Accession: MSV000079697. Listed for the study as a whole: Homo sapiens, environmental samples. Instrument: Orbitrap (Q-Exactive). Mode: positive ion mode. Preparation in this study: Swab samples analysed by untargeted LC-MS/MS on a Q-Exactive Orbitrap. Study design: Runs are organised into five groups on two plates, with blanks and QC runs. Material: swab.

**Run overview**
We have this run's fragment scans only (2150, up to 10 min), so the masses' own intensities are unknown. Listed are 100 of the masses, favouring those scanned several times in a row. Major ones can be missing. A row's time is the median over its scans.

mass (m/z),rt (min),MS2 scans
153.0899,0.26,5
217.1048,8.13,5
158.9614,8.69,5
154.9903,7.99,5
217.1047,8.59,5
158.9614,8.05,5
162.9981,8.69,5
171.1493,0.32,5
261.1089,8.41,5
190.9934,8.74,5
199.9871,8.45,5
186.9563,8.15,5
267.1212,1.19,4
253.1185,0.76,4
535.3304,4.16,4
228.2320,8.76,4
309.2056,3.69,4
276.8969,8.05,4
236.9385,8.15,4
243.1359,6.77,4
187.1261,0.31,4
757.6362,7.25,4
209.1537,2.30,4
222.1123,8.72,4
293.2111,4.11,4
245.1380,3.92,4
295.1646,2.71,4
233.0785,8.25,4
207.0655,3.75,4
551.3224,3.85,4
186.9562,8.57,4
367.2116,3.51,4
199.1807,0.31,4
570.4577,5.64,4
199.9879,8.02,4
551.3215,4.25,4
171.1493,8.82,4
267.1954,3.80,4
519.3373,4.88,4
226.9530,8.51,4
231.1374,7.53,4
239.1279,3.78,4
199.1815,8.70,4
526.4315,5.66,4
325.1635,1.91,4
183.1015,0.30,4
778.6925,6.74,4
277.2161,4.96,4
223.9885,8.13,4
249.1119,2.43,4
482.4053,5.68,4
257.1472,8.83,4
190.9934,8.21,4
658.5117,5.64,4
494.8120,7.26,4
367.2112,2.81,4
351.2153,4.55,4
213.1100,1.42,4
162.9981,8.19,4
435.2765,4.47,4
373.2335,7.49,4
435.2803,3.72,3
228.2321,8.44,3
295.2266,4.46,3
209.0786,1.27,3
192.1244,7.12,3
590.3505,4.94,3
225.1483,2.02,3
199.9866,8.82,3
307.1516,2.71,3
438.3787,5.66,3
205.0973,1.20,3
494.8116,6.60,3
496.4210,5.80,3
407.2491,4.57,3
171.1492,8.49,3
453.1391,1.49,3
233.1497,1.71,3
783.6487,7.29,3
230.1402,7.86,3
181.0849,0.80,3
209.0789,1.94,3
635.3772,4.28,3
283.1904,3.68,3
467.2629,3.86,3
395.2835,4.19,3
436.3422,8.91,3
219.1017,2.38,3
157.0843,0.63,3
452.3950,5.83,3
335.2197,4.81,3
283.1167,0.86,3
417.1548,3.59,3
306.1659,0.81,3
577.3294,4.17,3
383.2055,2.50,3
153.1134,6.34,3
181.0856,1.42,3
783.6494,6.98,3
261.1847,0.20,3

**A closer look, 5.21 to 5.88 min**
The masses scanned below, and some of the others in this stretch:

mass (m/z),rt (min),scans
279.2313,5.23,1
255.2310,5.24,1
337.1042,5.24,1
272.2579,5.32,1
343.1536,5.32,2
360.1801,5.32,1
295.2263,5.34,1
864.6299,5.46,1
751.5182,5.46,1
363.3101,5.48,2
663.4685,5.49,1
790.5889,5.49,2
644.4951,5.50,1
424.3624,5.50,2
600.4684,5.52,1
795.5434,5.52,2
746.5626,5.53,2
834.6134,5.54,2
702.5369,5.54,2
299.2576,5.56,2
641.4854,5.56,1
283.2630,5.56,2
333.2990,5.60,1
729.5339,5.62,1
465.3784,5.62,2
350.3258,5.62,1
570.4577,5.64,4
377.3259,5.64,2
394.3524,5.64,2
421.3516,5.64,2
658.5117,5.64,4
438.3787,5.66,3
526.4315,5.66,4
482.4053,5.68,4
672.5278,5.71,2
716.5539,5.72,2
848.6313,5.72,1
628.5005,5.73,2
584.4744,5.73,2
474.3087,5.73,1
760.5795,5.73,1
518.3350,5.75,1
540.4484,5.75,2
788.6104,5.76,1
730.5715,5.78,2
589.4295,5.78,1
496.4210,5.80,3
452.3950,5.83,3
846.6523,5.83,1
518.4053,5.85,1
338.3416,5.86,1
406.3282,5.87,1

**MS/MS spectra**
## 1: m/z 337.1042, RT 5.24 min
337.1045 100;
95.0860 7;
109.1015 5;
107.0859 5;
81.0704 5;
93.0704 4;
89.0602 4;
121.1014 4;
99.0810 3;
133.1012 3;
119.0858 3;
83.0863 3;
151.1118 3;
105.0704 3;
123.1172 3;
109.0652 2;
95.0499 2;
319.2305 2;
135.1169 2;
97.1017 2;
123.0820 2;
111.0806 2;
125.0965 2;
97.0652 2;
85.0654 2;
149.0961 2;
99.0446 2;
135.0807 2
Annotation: C18H18NaO5+; most likely C18H18O5 as [M+Na]+. No structure assigned. Confidence 0.74.
Peak formulas, by exact mass:
81.0704 = C6H9+
83.0863 = C6H11+
85.0654 = C5H9O+
93.0704 = C7H9+
95.0499 = C6H7O+
95.0860 = C7H11+
97.0652 = C6H9O+
97.1017 = C7H13+
99.0446 = C5H7O2+
99.0810 = C6H11O+
105.0704 = C8H9+
107.0859 = C8H11+
109.0652 = C7H9O+
109.1015 = C8H13+
111.0806 = C7H11O+
119.0858 = C9H11+
121.1014 = C9H13+
133.1012 = C10H13+
135.1169 = C10H15+
149.0961 = C10H13O+
151.1118 = C10H15O+
337.1045 = C18H18NaO5+ precursor

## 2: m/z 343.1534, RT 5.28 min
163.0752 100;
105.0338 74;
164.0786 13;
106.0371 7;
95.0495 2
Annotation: Tentatively Di(propylene glycol) dibenzoate, CC(COCC(C)OC(=O)c1ccccc1)OC(=O)c1ccccc1 (C20H22O5, [M+H]+). Confidence 0.61. Class: Benzene and substituted derivatives.
Peak formulas, by exact mass:
105.0338 = C7H5O+
163.0752 = C10H11O2+
Possible structures for C20H22O5 [M+H]+ (probability):
Di(propylene glycol) dibenzoate, CC(COCC(C)OC(=O)c1ccccc1)OC(=O)c1ccccc1, p=0.61
2-(2-benzoyloxypropoxy)propyl benzoate, CC(COC(=O)c1ccccc1)OCC(C)OC(=O)c1ccccc1, p=0.11
3-(3-benzoyloxypropoxy)propyl benzoate, O=C(OCCCOCCCOC(=O)c1ccccc1)c1ccccc1, p=0.10
2-(1-benzoyloxypropan-2-yloxy)propyl benzoate, CC(COC(=O)c1ccccc1)OC(C)COC(=O)c1ccccc1, p=0.09
none of these, p=0.09

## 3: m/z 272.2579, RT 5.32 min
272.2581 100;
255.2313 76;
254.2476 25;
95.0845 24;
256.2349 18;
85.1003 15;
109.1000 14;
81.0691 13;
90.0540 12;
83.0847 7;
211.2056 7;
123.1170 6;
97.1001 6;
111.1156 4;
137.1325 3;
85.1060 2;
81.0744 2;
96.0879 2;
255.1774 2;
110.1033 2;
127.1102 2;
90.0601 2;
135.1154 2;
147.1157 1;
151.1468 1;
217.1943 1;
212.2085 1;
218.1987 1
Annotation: Tentative composition C16H34NO2+. This scan alone may not settle the call. Confidence 0.77.
Peak formulas, by exact mass:
81.0691 = C6H9+
83.0847 = C6H11+
85.1003 = C6H13+
123.1170 = C9H15+
211.2056 = C14H27O+ (loss of C2H7NO)
254.2476 = C16H32NO+ (loss of H2O)
255.2313 = C16H31O2+ (loss of NH3)
272.2581 = C16H34NO2+ precursor

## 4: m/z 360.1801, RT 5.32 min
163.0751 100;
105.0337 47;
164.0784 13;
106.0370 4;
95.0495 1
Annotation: Comes out with scan 2, and the two masses fit one molecule, C20H22O5, as [M+H]+ there and [M+NH4]+ here. Tentatively Di(propylene glycol) dibenzoate, CC(COCC(C)OC(=O)c1ccccc1)OC(=O)c1ccccc1 (C20H22O5, [M+NH4]+). Confidence 0.63. Class: Benzene and substituted derivatives.
Peak formulas, by exact mass:
105.0337 = C7H5O+
163.0751 = C10H11O2+
Possible structures for C20H22O5 [M+NH4]+ (probability):
Di(propylene glycol) dibenzoate, CC(COCC(C)OC(=O)c1ccccc1)OC(=O)c1ccccc1, p=0.63
2-(2-benzoyloxypropoxy)propyl benzoate, CC(COC(=O)c1ccccc1)OCC(C)OC(=O)c1ccccc1, p=0.14
2-(1-benzoyloxypropan-2-yloxy)propyl benzoate, CC(COC(=O)c1ccccc1)OC(C)COC(=O)c1ccccc1, p=0.06
3-(3-benzoyloxypropoxy)propyl benzoate, O=C(OCCCOCCCOC(=O)c1ccccc1)c1ccccc1, p=0.04
none of these, p=0.13

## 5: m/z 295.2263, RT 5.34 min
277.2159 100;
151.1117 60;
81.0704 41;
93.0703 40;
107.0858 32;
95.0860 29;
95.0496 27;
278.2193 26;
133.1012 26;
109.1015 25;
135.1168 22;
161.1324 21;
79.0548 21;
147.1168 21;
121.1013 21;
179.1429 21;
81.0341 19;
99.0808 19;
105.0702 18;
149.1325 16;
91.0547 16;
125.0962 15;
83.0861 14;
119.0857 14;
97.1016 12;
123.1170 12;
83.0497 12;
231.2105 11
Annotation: A weak lead: FA 18:3;O, C18H30O3, [M+H]+. Confidence 0.55.
Peak formulas, by exact mass:
79.0548 = C6H7+
81.0341 = C5H5O+
81.0704 = C6H9+
83.0497 = C5H7O+
83.0861 = C6H11+
91.0547 = C7H7+
93.0703 = C7H9+
95.0496 = C6H7O+
95.0860 = C7H11+
97.1016 = C7H13+
99.0808 = C6H11O+
105.0702 = C8H9+
107.0858 = C8H11+
109.1015 = C8H13+
119.0857 = C9H11+
121.1013 = C9H13+
123.1170 = C9H15+
133.1012 = C10H13+
135.1168 = C10H15+
147.1168 = C11H15+
149.1325 = C11H17+
151.1117 = C10H15O+
161.1324 = C12H17+
179.1429 = C12H19O+
231.2105 = C17H27+ (loss of CH2O2 + H2O)
277.2159 = C18H29O2+ (loss of H2O)

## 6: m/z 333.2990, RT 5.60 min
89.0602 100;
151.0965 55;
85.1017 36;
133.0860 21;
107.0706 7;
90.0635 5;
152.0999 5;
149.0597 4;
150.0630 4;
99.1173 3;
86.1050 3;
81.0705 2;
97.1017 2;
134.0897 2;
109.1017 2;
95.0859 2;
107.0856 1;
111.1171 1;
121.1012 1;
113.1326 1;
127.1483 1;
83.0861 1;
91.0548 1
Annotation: Tentatively 2-[2-(2-tridecoxyethoxy)ethoxy]ethanol, CCCCCCCCCCCCCOCCOCCOCCO or a related isomer (C19H40O4, [M+H]+). Confidence 0.63. Class: Organooxygen compounds.
Peak formulas, by exact mass:
85.1017 = C6H13+
107.0706 = C4H11O3+
151.0965 = C6H15O4+

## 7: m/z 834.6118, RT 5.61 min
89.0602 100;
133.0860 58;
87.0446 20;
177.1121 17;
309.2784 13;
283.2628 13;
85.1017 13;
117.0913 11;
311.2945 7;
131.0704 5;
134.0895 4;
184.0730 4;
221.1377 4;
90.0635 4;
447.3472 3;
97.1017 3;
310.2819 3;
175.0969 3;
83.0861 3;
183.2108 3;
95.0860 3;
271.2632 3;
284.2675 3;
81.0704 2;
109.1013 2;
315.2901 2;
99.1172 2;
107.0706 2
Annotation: Tentatively CCCCCCCCCCCCCOCCOCCOCCOCCOCCOCCOCCOCCOCCOCCOCCOCCOCCOCCO or a related isomer (C41H84O15, [M+NH4]+). Confidence 0.51. Class: Organooxygen compounds.
Peak formulas, by exact mass:
85.1017 = C6H13+
87.0446 = C4H7O2+
89.0602 = C4H9O2+
117.0913 = C6H13O2+
131.0704 = C6H11O3+
133.0860 = C6H13O3+
177.1121 = C8H17O4+
283.2628 = C18H35O2+
309.2784 = C20H37O2+
311.2945 = C20H39O2+
Possible structures for C41H84O15 [M+NH4]+ (probability):
CCCCCCCCCCCCCOCCOCCOCCOCCOCCOCCOCCOCCOCCOCCOCCOCCOCCOCCO, p=0.37
CC(C)CCCCCCCCCCOCCOCCOCCOCCOCCOCCOCCOCCOCCOCCOCCOCCOCCOCCO, p=0.05
none of these, p=0.58

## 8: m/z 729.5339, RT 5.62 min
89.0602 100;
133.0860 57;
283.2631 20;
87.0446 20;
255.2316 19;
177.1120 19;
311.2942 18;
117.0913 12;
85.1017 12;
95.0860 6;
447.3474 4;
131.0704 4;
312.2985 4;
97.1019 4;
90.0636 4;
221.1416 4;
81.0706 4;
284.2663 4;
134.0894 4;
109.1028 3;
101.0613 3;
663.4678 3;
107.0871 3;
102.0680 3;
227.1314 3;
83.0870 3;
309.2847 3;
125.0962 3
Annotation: Small ions: 133.0860 C6H13O3+, 117.0913 C6H13O2+, 95.0860 C7H11+, 89.0602 C4H9O2+, 87.0446 C4H7O2+, 85.1017 C6H13+. Often a marker: 133.0860 (polyethylene glycol unit), 89.0602 (polyethylene glycol unit); isomers are possible.

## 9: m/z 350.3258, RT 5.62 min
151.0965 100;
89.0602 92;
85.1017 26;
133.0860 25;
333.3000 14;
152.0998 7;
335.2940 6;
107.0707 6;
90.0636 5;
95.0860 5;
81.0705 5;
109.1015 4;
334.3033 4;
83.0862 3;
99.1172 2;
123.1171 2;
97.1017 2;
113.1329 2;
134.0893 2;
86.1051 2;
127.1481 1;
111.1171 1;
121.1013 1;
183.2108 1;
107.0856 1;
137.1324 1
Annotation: Comes out with scan 6, and together they fit one molecule, C19H40O4, as [M+H]+ there and [M+NH4]+ here. Tentatively 2-[2-(2-tridecoxyethoxy)ethoxy]ethanol, CCCCCCCCCCCCCOCCOCCOCCO or a related isomer (C19H40O4, [M+NH4]+). Confidence 0.56. Class: Organooxygen compounds.
Peak formulas, by exact mass:
81.0705 = C6H9+
85.1017 = C6H13+
95.0860 = C7H11+
107.0707 = C4H11O3+
109.1015 = C8H13+
151.0965 = C6H15O4+
333.3000 = C19H41O4+ (loss of NH3)

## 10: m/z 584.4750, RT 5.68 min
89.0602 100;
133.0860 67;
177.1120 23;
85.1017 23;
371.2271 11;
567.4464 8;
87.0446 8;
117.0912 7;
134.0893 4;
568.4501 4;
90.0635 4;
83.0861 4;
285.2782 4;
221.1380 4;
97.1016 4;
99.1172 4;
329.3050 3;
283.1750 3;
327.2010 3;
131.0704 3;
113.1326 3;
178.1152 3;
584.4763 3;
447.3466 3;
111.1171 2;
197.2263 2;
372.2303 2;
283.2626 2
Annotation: Tentatively CCCCCCCCCCCCCCOCCOCCOCCOCCOCCOCCOCCOCCO or a related isomer (C30H62O9, [M+NH4]+). Confidence 0.64. Class: Organooxygen compounds.
Peak formulas, by exact mass:
85.1017 = C6H13+
87.0446 = C4H7O2+
89.0602 = C4H9O2+
117.0912 = C6H13O2+
133.0860 = C6H13O3+
177.1120 = C8H17O4+
371.2271 = C16H35O9+
567.4464 = C30H63O9+ (loss of NH3)
584.4763 = C30H66NO9+ precursor

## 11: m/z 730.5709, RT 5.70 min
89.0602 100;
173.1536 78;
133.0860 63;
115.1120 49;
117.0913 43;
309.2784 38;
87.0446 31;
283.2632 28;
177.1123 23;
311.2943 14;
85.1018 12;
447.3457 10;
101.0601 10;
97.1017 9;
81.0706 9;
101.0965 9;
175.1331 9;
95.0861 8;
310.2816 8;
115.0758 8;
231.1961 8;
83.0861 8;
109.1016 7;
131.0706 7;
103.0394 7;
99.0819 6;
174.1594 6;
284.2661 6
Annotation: C37H80NO12+; most likely C37H76O12 as [M+NH4]+. No structure assigned. This scan alone may not settle the call. Confidence 0.73.
Peak formulas, by exact mass:
81.0706 = C6H9+
83.0861 = C6H11+
85.1018 = C6H13+
87.0446 = C4H7O2+
89.0602 = C4H9O2+
95.0861 = C7H11+
97.1017 = C7H13+
101.0601 = C5H9O2+
101.0965 = C6H13O+
103.0394 = C4H7O3+
109.1016 = C8H13+
115.0758 = C6H11O2+
115.1120 = C7H15O+
117.0913 = C6H13O2+
131.0706 = C6H11O3+
133.0860 = C6H13O3+
173.1536 = C10H21O2+
175.1331 = C9H19O3+
177.1123 = C8H17O4+
231.1961 = C13H27O3+
283.2632 = C18H35O2+
309.2784 = C20H37O2+
311.2943 = C20H39O2+
Possible structures for C37H76O12 [M+NH4]+ (probability):
CCCCCCCCCCCCCCCOCCOCCOCCOCCOCCOCCOCCOCCOCCOCCOCCO, p=0.30
none of these, p=0.70

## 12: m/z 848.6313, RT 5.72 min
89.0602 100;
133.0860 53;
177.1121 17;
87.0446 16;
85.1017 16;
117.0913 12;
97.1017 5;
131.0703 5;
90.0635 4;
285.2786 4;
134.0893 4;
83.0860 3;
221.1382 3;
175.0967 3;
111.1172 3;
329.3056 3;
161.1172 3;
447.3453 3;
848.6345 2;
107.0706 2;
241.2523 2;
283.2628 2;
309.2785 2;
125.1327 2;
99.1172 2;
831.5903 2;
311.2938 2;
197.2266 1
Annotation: C42H90NO15+; most likely C42H86O15 as [M+NH4]+. No structure assigned. Confidence 0.78. Class: Organooxygen compounds.
Peak formulas, by exact mass:
85.1017 = C6H13+
87.0446 = C4H7O2+
89.0602 = C4H9O2+
97.1017 = C7H13+
117.0913 = C6H13O2+
131.0703 = C6H11O3+
133.0860 = C6H13O3+
177.1121 = C8H17O4+
848.6345 = C42H90NO15+ precursor
Possible structures for C42H86O15 [M+NH4]+ (probability):
CCCCCCCCCCCCCCOCCOCCOCCOCCOCCOCCOCCOCCOCCOCCOCCOCCOCCOCCO, p=0.47
none of these, p=0.53

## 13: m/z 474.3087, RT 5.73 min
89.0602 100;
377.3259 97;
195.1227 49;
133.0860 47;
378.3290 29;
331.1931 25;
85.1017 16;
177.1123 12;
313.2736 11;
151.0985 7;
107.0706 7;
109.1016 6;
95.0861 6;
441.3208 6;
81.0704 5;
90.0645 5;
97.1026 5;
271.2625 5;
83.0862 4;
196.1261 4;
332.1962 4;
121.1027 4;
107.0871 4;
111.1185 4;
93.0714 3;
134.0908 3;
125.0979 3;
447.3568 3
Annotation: Tentatively CCCCCCCCCCCCCOCCOCCOCCOCCOS(=O)(=O)O or a related isomer (C21H44O8S, [M+NH4]+). Confidence 0.60. Class: Organic sulfuric acids and derivatives.
Peak formulas, by exact mass:
81.0704 = C6H9+
83.0862 = C6H11+
85.1017 = C6H13+
89.0602 = C4H9O2+
95.0861 = C7H11+
107.0706 = C4H11O3+
109.1016 = C8H13+
133.0860 = C6H13O3+
177.1123 = C8H17O4+
195.1227 = C8H19O5+
271.2625 = C17H35O2+
313.2736 = C19H37O3+
377.3259 = C21H45O5+ (loss of H3NO3S)

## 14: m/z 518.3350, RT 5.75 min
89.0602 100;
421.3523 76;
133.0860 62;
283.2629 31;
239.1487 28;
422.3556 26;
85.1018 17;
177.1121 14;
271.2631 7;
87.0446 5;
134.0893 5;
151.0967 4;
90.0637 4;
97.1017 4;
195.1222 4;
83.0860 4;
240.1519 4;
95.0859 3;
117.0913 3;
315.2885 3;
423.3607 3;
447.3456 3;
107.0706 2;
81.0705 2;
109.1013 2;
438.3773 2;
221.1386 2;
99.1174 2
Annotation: Tentatively CCCCCCCCCCCCCOCCOCCOCCOCCOCCOS(=O)(=O)O or a related isomer (C23H48O9S, [M+NH4]+). Confidence 0.69. Class: Organic sulfuric acids and derivatives.
Peak formulas, by exact mass:
85.1018 = C6H13+
87.0446 = C4H7O2+
89.0602 = C4H9O2+
133.0860 = C6H13O3+
151.0967 = C6H15O4+
177.1121 = C8H17O4+
239.1487 = C10H23O6+
271.2631 = C17H35O2+
283.2629 = C18H35O2+
421.3523 = C23H49O6+ (loss of H3NO3S)

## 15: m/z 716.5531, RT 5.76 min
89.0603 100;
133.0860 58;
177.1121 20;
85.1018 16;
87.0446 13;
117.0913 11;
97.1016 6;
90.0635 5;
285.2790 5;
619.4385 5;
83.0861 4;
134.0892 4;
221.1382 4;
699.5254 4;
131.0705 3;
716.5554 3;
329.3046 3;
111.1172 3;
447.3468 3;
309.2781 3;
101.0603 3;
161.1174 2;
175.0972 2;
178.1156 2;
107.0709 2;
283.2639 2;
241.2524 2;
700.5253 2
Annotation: C36H78NO12+; most likely C36H74O12 as [M+NH4]+. No structure assigned. Confidence 0.73. Class: Organooxygen compounds.
Peak formulas, by exact mass:
83.0861 = C6H11+
85.1018 = C6H13+
87.0446 = C4H7O2+
89.0603 = C4H9O2+
97.1016 = C7H13+
117.0913 = C6H13O2+
133.0860 = C6H13O3+
177.1121 = C8H17O4+
285.2790 = C18H37O2+
716.5554 = C36H78NO12+ precursor
Possible structures for C36H74O12 [M+NH4]+ (probability):
CCCCCCCCCCCCCCOCCOCCOCCOCCOCCOCCOCCOCCOCCOCCOCCO, p=0.46
none of these, p=0.54

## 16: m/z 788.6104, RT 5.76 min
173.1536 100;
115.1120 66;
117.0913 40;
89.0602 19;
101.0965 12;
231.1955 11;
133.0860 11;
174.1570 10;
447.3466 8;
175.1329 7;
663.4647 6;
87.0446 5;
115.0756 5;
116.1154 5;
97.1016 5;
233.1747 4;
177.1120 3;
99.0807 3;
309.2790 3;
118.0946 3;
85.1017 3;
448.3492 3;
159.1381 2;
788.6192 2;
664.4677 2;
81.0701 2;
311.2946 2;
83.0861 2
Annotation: Tentatively CCCCCCCCCCCCCCCCOCCOCCOCCOCCOCCOCCOCCOCCOCCOCCOCCOCCO or a related isomer (C40H82O13, [M+NH4]+). This scan alone may not settle the call. Confidence 0.51.
Peak formulas, by exact mass:
87.0446 = C4H7O2+
89.0602 = C4H9O2+
97.1016 = C7H13+
101.0965 = C6H13O+
115.0756 = C6H11O2+
115.1120 = C7H15O+
117.0913 = C6H13O2+
133.0860 = C6H13O3+
173.1536 = C10H21O2+
175.1329 = C9H19O3+
231.1955 = C13H27O3+
233.1747 = C12H25O4+
788.6192 = C40H86NO13+ precursor
Possible structures for C40H82O13 [M+NH4]+ (probability):
CCCCCCCCCCCCCCCCOCCOCCOCCOCCOCCOCCOCCOCCOCCOCCOCCOCCO, p=0.31
CCCCCCCCC(CCCCCC)COCCOCCOCCOCCOCCOCCOCCOCCOCCOCCOCCOCCO, p=0.04
CCCCCCCCCCCCC(CC)COCCOCCOCCOCCOCCOCCOCCOCCOCCOCCOCCOCCO, p=0.03
none of these, p=0.62

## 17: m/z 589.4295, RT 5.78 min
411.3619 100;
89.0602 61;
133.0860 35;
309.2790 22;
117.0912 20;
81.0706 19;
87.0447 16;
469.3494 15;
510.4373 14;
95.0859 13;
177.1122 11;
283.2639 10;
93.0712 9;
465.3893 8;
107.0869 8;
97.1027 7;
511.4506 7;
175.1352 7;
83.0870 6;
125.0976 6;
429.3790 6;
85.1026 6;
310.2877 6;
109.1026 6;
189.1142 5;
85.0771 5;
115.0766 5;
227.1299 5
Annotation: Comes out with scan 10, and together they fit one molecule, C30H62O9, as [M+NH4]+ there and [M+Na]+ here. Going by this scan only: Small ions: 133.0860 C6H13O3+, 117.0912 C6H13O2+, 95.0859 C7H11+, 89.0602 C4H9O2+, 87.0447 C4H7O2+, 81.0706 C6H9+. Often a marker: 133.0860 (polyethylene glycol unit), 89.0602 (polyethylene glycol unit); isomers are possible.

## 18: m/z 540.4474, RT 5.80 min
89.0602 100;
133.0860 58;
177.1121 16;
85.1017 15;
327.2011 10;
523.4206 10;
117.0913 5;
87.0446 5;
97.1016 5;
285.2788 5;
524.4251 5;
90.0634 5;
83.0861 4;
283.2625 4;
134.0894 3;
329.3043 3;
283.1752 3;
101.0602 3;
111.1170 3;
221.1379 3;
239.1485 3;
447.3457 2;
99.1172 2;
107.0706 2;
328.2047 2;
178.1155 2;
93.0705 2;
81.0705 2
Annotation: Tentatively CCCCCCCCCCCCCCOCCOCCOCCOCCOCCOCCOCCO or a related isomer (C28H58O8, [M+NH4]+). Confidence 0.53. Class: Organooxygen compounds.
Peak formulas, by exact mass:
85.1017 = C6H13+
87.0446 = C4H7O2+
97.1016 = C7H13+
117.0913 = C6H13O2+
285.2788 = C18H37O2+
327.2011 = C14H31O8+
523.4206 = C28H59O8+ (loss of NH3)

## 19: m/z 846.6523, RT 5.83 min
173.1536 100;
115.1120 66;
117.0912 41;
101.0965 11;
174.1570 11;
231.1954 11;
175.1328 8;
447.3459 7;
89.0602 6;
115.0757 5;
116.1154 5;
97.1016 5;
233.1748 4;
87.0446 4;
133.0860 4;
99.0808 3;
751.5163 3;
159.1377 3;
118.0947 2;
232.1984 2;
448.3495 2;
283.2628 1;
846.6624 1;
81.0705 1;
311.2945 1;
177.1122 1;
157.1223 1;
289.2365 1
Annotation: C43H92NO14+; most likely C43H88O14 as [M+NH4]+. No structure assigned. Confidence 0.83. Class: Organooxygen compounds.
Peak formulas, by exact mass:
89.0602 = C4H9O2+
97.1016 = C7H13+
101.0965 = C6H13O+
115.0757 = C6H11O2+
115.1120 = C7H15O+
117.0912 = C6H13O2+
173.1536 = C10H21O2+
175.1328 = C9H19O3+
231.1954 = C13H27O3+
233.1748 = C12H25O4+
447.3459 = C28H47O4+
Possible structures for C43H88O14 [M+NH4]+ (probability):
CCCCOCC(C)OCC(C)OCC(C)OCC(C)OCC(C)OCC(C)OCC(C)OCC(C)OCC(C)OCC(C)OCC(C)OCC(C)OCC(C)O (in silico), p=0.17
CCCCOC(C)COC(C)COC(C)COC(C)COC(C)COC(C)COC(C)COC(C)COC(C)COC(C)COC(C)COC(C)COC(C)CO, p=0.09
none of these, p=0.74

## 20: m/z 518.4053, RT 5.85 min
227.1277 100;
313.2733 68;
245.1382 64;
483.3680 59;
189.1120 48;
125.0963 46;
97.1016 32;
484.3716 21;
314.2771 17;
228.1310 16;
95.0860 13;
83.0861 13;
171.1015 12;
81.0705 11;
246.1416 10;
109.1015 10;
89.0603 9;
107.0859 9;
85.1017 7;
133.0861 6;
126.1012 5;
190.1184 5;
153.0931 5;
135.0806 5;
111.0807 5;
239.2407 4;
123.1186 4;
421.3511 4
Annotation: Tentative composition C28H56NO7+.
Peak formulas, by exact mass:
81.0705 = C6H9+
83.0861 = C6H11+
85.1017 = C6H13+
95.0860 = C7H11+
97.1016 = C7H13+
107.0859 = C8H11+
109.1015 = C8H13+
111.0807 = C7H11O+
171.1015 = C9H15O3+
189.1120 = C9H17O4+
227.1277 = C12H19O4+
245.1382 = C12H21O5+
313.2733 = C19H37O3+
483.3680 = C28H51O6+ (loss of H2O + NH3)

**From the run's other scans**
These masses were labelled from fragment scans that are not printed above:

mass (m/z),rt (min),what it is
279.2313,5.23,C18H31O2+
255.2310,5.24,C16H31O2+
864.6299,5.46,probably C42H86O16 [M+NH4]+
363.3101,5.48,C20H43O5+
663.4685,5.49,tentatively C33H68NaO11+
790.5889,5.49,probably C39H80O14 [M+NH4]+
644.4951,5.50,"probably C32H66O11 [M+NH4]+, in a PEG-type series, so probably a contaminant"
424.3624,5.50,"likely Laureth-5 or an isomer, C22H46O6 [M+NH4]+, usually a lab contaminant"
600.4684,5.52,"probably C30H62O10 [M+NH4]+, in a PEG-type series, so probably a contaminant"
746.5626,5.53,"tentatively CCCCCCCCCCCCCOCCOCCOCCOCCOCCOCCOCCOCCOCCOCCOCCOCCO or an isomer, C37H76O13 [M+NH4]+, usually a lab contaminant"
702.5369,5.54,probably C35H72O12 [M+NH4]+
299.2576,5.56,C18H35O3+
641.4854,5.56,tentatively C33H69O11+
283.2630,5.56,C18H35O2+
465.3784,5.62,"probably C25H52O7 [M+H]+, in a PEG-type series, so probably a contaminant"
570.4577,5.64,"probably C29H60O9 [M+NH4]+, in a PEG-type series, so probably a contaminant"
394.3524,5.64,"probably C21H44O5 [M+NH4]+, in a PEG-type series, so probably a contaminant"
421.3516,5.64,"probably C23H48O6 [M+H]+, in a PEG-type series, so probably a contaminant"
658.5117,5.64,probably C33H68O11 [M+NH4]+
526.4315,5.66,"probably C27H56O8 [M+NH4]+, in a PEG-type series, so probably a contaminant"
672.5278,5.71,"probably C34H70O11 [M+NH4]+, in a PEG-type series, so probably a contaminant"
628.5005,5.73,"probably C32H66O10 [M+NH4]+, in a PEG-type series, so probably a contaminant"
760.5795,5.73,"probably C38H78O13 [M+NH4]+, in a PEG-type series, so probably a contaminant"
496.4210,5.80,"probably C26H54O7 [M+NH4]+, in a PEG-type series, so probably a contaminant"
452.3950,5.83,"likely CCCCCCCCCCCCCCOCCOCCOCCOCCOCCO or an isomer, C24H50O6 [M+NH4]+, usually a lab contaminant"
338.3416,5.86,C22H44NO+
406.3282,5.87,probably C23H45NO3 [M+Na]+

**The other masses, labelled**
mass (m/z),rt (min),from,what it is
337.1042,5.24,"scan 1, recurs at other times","probably C18H18O5 [M+Na]+ (perhaps background, or a peak's tail)"
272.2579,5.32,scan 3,tentatively C16H34NO2+
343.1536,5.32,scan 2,"tentatively Di(propylene glycol) dibenzoate, C20H22O5 [M+H]+, usually a lab contaminant"
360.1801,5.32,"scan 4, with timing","probably [M+NH4]+ of the molecule that gives 343.1536 (tentatively Di(propylene glycol) dibenzoate), usually a lab contaminant"
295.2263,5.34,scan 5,"tentatively FA 18:3;O, C18H30O3 [M+H]+"
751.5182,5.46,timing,"probably [M+Na]+ of the molecule that gives 746.5626 (C37H76O13), usually a lab contaminant"
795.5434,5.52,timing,probably [M+Na]+ of the molecule that gives 790.5889 (C39H80O14)
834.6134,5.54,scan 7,"tentatively CCCCCCCCCCCCCOCCOCCOCCOCCOCCOCCOCCOCCOCCOCCOCCOCCOCCOCCO or an isomer, C41H84O15 [M+NH4]+, usually a lab contaminant"
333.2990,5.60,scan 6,"tentatively 2-[2-(2-tridecoxyethoxy)ethoxy]ethanol or an isomer, C19H40O4 [M+H]+, usually a lab contaminant"
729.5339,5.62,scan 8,no label
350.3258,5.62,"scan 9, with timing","probably [M+NH4]+ of the molecule that gives 333.2990 (tentatively 2-[2-(2-tridecoxyethoxy)ethoxy]ethanol or an isomer), usually a lab contaminant"
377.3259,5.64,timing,"probably [M+H]+ of the molecule that gives 394.3524 (C21H44O5), in a PEG-type series, so probably a contaminant"
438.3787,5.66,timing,"probably [M+NH4]+ of the molecule that gives 421.3516 (C23H48O6), in a PEG-type series, so probably a contaminant"
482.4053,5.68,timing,"probably [M+NH4]+ of the molecule that gives 465.3784 (C25H52O7), in a PEG-type series, so probably a contaminant"
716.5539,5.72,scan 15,"probably C36H74O12 [M+NH4]+, in a PEG-type series, so probably a contaminant"
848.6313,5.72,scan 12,"probably C42H86O15 [M+NH4]+, in a PEG-type series, so probably a contaminant"
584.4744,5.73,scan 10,"tentatively CCCCCCCCCCCCCCOCCOCCOCCOCCOCCOCCOCCOCCO or an isomer, C30H62O9 [M+NH4]+, usually a lab contaminant"
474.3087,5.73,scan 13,"tentatively CCCCCCCCCCCCCOCCOCCOCCOCCOS(=O)(=O)O or an isomer, C21H44O8S [M+NH4]+, usually a lab contaminant"
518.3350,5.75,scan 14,"tentatively CCCCCCCCCCCCCOCCOCCOCCOCCOCCOS(=O)(=O)O or an isomer, C23H48O9S [M+NH4]+, usually a lab contaminant"
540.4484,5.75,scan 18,"tentatively CCCCCCCCCCCCCCOCCOCCOCCOCCOCCOCCOCCO or an isomer, C28H58O8 [M+NH4]+, usually a lab contaminant"
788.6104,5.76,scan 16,"tentatively CCCCCCCCCCCCCCCCOCCOCCOCCOCCOCCOCCOCCOCCOCCOCCOCCOCCO or an isomer, C40H82O13 [M+NH4]+, usually a lab contaminant"
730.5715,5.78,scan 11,probably C37H76O12 [M+NH4]+
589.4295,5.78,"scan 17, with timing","probably [M+Na]+ of the molecule that gives 584.4744 (tentatively CCCCCCCCCCCCCCOCCOCCOCCOCCOCCOCCOCCOCCO or an isomer), usually a lab contaminant"
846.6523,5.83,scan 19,probably C43H88O14 [M+NH4]+
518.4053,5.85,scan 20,tentatively C28H56NO7+

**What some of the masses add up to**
- At 5.32 min, 2 masses probably come from one molecule, tentatively Di(propylene glycol) dibenzoate (C20H22O5), usually a lab contaminant: 343.1536 [M+H]+ and 360.1801 [M+NH4]+.
- At 5.49 min, 2 masses probably come from one molecule, C39H80O14: 790.5889 [M+NH4]+ and 795.5434 [M+Na]+.
- At 5.53 min, 2 masses probably come from one molecule, tentatively CCCCCCCCCCCCCOCCOCCOCCOCCOCCOCCOCCOCCOCCOCCOCCOCCO or an isomer (C37H76O13), usually a lab contaminant: 746.5626 [M+NH4]+ and 751.5182 [M+Na]+.
- At 5.60 min, 2 masses probably come from one molecule, tentatively 2-[2-(2-tridecoxyethoxy)ethoxy]ethanol or an isomer (C19H40O4), usually a lab contaminant: 333.2990 [M+H]+ and 350.3258 [M+NH4]+.
- At 5.62 min, 2 masses probably come from one molecule, C25H52O7, in a PEG-type series, so probably a contaminant: 465.3784 [M+H]+ and 482.4053 [M+NH4]+.
- At 5.64 min, 2 masses probably come from one molecule, C21H44O5, in a PEG-type series, so probably a contaminant: 394.3524 [M+NH4]+ and 377.3259 [M+H]+.
- At 5.64 min, 2 masses probably come from one molecule, C23H48O6, in a PEG-type series, so probably a contaminant: 421.3516 [M+H]+ and 438.3787 [M+NH4]+.
- At 5.73 min, 2 masses probably come from one molecule, tentatively CCCCCCCCCCCCCCOCCOCCOCCOCCOCCOCCOCCOCCO or an isomer (C30H62O9), usually a lab contaminant: 584.4744 [M+NH4]+ and 589.4295 [M+Na]+.